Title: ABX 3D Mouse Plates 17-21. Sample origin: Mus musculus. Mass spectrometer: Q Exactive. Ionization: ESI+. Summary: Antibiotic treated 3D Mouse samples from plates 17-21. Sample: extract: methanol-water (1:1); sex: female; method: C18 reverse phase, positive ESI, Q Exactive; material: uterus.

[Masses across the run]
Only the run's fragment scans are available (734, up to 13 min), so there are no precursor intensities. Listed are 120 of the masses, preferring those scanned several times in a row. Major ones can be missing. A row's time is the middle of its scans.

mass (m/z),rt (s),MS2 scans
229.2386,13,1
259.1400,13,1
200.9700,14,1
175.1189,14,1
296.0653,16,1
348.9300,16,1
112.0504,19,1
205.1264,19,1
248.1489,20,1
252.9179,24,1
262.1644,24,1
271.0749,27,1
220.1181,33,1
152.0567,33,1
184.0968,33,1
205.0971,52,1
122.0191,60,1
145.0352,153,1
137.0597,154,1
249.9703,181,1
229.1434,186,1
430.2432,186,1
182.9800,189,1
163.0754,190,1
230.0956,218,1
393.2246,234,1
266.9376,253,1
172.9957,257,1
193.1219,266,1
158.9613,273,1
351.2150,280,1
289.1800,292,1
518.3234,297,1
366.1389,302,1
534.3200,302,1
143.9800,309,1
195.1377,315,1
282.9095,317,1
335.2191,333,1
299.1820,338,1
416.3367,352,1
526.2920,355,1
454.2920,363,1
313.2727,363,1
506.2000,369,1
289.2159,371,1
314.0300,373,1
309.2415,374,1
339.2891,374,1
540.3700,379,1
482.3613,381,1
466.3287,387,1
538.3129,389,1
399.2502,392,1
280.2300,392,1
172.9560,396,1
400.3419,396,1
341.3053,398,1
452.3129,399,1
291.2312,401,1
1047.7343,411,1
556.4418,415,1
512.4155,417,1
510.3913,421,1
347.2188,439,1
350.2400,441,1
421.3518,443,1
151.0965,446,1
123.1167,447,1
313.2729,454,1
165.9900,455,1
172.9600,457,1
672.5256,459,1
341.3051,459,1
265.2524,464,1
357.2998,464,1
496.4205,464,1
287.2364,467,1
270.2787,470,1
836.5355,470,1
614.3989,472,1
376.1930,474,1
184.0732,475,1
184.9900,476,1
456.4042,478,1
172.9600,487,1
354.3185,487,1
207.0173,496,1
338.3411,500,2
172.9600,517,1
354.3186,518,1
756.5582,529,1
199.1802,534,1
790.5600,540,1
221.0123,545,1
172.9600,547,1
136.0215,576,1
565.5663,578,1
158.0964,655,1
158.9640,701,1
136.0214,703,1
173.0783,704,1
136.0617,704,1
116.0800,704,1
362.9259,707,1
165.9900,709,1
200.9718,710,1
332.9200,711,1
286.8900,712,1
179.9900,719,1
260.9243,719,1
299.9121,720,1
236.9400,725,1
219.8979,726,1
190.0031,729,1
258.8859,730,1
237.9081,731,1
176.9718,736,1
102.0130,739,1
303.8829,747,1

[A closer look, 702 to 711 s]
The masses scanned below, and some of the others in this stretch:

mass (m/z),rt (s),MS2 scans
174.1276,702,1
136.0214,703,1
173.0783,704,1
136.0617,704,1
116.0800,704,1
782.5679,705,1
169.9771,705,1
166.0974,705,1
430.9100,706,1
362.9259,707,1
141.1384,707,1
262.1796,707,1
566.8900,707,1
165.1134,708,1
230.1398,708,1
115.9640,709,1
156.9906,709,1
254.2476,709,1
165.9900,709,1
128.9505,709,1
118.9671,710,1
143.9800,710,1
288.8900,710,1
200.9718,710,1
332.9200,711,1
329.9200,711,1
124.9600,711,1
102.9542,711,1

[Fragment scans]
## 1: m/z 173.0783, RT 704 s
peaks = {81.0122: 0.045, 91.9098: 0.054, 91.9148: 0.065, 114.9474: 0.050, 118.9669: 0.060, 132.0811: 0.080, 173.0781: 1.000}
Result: Likely inorganic or metal-containing ion. This scan alone may not settle the call. (p = 0.78)

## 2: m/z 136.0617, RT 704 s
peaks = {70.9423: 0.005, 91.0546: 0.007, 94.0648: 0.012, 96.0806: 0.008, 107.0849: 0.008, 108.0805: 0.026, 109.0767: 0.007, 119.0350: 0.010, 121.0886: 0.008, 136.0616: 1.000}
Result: Ion formula C5H6N5+; adduct and structure open.

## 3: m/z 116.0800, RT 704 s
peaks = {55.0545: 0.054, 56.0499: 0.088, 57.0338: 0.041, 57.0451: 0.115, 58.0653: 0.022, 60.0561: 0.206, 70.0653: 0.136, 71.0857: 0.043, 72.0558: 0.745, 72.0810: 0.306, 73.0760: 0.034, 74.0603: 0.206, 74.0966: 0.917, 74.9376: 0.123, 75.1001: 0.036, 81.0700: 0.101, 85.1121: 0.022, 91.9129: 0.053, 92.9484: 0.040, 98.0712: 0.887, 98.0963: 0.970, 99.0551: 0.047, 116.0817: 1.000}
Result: Likely formula C4H9N3O ([M+H]+, ion C4H10N3O+).

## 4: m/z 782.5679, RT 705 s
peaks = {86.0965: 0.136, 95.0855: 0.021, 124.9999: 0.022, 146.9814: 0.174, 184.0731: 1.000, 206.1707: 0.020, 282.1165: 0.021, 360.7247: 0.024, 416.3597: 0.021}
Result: Ion formula C42H82NNaO8P+; adduct and structure open. (p = 0.95). Class: Glycerophospholipids.
Peak formulas, by exact mass: m/z 146.9814 C2H5NaO4P+ | m/z 86.0965 C5H12N+

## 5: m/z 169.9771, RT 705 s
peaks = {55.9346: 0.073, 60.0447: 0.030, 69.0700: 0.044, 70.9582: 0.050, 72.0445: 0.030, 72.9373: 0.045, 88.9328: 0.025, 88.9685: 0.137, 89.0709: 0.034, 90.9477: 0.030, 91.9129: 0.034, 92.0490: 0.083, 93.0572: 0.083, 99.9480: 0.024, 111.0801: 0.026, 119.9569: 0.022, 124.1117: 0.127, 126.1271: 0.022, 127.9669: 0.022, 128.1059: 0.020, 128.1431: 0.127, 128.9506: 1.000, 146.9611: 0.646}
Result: Likely inorganic or metal-containing ion. (p = 0.80)

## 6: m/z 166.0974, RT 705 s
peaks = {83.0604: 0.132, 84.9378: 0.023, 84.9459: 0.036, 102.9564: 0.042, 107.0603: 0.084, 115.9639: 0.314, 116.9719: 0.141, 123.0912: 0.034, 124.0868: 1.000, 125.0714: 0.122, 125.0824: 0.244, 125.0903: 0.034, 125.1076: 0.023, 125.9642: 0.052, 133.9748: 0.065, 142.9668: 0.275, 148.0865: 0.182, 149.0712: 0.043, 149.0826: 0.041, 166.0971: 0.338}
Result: Likely formula C8H11N3O ([M+H]+, ion C8H12N3O+). (p = 0.80).
Peak formulas, by exact mass: m/z 166.0971 C8H12N3O+ precursor | m/z 149.0712 C8H9N2O+ | m/z 148.0865 C8H10N3+ | m/z 125.0714 C6H9N2O+ | m/z 124.0868 C6H10N3+ | m/z 107.0603 C6H7N2+ | m/z 83.0604 C4H7N2+

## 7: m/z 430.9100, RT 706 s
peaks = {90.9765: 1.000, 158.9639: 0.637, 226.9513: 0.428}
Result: Likely salt cluster ion. (p = 0.80)

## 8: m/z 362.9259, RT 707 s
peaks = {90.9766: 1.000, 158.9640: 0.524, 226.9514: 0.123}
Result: Likely salt cluster ion. (p = 0.94)

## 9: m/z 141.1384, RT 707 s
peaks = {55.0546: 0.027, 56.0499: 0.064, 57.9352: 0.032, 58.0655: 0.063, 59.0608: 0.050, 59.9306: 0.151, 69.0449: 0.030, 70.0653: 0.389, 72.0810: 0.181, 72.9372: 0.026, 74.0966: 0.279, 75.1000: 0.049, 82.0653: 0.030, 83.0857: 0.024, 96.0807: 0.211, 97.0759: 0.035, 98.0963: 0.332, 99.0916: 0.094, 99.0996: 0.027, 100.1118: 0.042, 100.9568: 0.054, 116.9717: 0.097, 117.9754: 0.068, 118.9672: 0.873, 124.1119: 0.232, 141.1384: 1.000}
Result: Ion formula C8H17N2+; adduct and structure open. (p = 0.99).
Peak formulas, by exact mass: m/z 141.1384 C8H17N2+ precursor | m/z 124.1119 C8H14N+ | m/z 100.1118 C6H14N+ | m/z 99.0916 C5H11N2+ | m/z 98.0963 C6H12N+ | m/z 96.0807 C6H10N+ | m/z 74.0966 C4H12N+ | m/z 72.0810 C4H10N+ | m/z 70.0653 C4H8N+ | m/z 59.0608 C2H7N2+ | m/z 58.0655 C3H8N+ | m/z 56.0499 C3H6N+

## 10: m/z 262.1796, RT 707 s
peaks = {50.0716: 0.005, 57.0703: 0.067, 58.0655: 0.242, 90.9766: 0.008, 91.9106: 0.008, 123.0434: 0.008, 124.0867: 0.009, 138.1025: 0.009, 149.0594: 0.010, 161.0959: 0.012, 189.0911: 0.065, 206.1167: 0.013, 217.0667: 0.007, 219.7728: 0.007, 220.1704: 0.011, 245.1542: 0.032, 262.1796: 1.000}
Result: Ion formula C16H24NO2+; adduct and structure open. (p = 1.00).
Peak formulas, by exact mass: m/z 262.1796 C16H24NO2+ precursor | m/z 245.1542 C16H21O2+ | m/z 220.1704 C14H22NO+ | m/z 206.1167 C12H16NO2+ | m/z 189.0911 C12H13O2+ | m/z 161.0959 C11H13O+ | m/z 149.0594 C9H9O2+ | m/z 58.0655 C3H8N+ | m/z 57.0703 C4H9+

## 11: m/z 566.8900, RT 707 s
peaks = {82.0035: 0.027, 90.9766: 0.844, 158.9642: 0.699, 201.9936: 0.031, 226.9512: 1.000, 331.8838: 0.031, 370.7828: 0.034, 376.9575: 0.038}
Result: Likely salt cluster ion. (p = 0.80)

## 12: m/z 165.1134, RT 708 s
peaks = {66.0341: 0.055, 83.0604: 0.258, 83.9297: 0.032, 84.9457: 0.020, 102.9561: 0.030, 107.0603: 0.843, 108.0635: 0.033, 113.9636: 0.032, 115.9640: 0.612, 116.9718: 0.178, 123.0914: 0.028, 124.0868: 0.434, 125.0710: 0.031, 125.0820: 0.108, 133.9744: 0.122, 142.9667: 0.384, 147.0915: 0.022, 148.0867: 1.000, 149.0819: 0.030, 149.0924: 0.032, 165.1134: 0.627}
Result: Tentative composition C8H13N4+. (p = 0.85).
Peak formulas, by exact mass: m/z 165.1134 C8H13N4+ precursor | m/z 148.0867 C8H10N3+ | m/z 125.0820 C5H9N4+ | m/z 124.0868 C6H10N3+ | m/z 107.0603 C6H7N2+ | m/z 83.0604 C4H7N2+ | m/z 66.0341 C4H4N+

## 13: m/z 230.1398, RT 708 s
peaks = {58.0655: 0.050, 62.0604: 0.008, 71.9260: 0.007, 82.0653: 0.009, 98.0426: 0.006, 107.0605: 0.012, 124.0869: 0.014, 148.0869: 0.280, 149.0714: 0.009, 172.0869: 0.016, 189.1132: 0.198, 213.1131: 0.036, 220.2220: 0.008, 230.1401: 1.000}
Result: Ion formula C12H16N5+; adduct and structure open. (p = 1.00). Class: Diazines.
Peak formulas, by exact mass: m/z 230.1401 C12H16N5+ precursor | m/z 213.1131 C12H13N4+ | m/z 189.1132 C10H13N4+ | m/z 172.0869 C10H10N3+ | m/z 148.0869 C8H10N3+ | m/z 124.0869 C6H10N3+ | m/z 107.0605 C6H7N2+ | m/z 58.0655 C3H8N+

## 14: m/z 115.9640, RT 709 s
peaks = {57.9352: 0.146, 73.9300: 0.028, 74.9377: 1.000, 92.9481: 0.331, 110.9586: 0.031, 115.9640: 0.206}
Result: Likely inorganic or metal-containing ion. (p = 0.80)

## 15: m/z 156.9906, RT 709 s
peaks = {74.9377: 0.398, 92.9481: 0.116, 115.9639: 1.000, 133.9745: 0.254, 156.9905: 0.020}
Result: Likely inorganic or metal-containing ion. (p = 0.80)

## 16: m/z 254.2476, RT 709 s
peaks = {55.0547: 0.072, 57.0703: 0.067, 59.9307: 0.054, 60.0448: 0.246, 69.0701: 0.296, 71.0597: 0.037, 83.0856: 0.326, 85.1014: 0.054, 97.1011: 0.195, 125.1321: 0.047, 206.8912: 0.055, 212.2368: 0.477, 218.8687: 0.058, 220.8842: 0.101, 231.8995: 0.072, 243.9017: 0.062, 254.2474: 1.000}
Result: Ion formula C16H32NO+; adduct and structure open. (p = 1.00).
Peak formulas, by exact mass: m/z 254.2474 C16H32NO+ precursor | m/z 212.2368 C14H30N+ | m/z 125.1321 C9H17+ | m/z 97.1011 C7H13+ | m/z 85.1014 C6H13+ | m/z 83.0856 C6H11+ | m/z 69.0701 C5H9+ | m/z 60.0448 C2H6NO+ | m/z 57.0703 C4H9+ | m/z 55.0547 C4H7+

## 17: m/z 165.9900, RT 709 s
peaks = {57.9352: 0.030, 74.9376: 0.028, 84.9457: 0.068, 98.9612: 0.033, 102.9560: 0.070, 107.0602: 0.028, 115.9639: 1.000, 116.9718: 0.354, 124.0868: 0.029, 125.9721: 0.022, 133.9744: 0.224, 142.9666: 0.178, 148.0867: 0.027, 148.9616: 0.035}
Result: Likely inorganic or metal-containing ion. (p = 0.80)

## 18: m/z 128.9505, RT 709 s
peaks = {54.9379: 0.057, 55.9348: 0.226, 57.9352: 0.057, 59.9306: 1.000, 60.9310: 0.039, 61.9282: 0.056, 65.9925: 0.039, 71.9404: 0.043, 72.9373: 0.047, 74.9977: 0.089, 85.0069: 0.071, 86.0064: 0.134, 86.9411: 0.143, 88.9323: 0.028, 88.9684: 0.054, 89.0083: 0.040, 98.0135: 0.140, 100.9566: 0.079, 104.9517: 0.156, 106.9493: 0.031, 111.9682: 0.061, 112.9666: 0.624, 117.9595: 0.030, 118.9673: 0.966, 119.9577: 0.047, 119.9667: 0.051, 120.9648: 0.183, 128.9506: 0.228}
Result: Likely inorganic or metal-containing ion. (p = 0.80)

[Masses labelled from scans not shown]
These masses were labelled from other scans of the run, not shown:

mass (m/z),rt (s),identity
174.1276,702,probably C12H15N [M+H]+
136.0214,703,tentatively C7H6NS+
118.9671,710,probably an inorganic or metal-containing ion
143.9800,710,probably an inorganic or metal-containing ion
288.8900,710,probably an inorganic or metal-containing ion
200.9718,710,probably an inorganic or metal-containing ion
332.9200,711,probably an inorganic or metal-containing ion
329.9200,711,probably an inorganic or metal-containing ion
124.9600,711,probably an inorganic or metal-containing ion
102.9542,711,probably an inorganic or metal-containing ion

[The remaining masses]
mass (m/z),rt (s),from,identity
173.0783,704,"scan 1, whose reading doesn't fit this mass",unassigned
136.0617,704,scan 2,probably C5H6N5+
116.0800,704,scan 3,probably C4H9N3O [M+H]+
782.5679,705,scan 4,C42H82NNaO8P+
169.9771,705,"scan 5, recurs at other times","probably an inorganic or metal-containing ion (perhaps background, or a peak's tail)"
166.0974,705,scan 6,probably C8H11N3O [M+H]+
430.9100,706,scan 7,probably a salt cluster ion
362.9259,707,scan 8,probably a salt cluster ion
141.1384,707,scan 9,C8H17N2+
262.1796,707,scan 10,C16H24NO2+
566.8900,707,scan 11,probably a salt cluster ion
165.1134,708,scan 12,tentatively C8H13N4+
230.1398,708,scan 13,C12H16N5+
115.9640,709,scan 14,probably an inorganic or metal-containing ion
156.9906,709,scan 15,probably an inorganic or metal-containing ion
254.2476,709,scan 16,C16H32NO+
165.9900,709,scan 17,probably an inorganic or metal-containing ion
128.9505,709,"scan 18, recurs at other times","probably an inorganic or metal-containing ion (perhaps background, or a peak's tail)"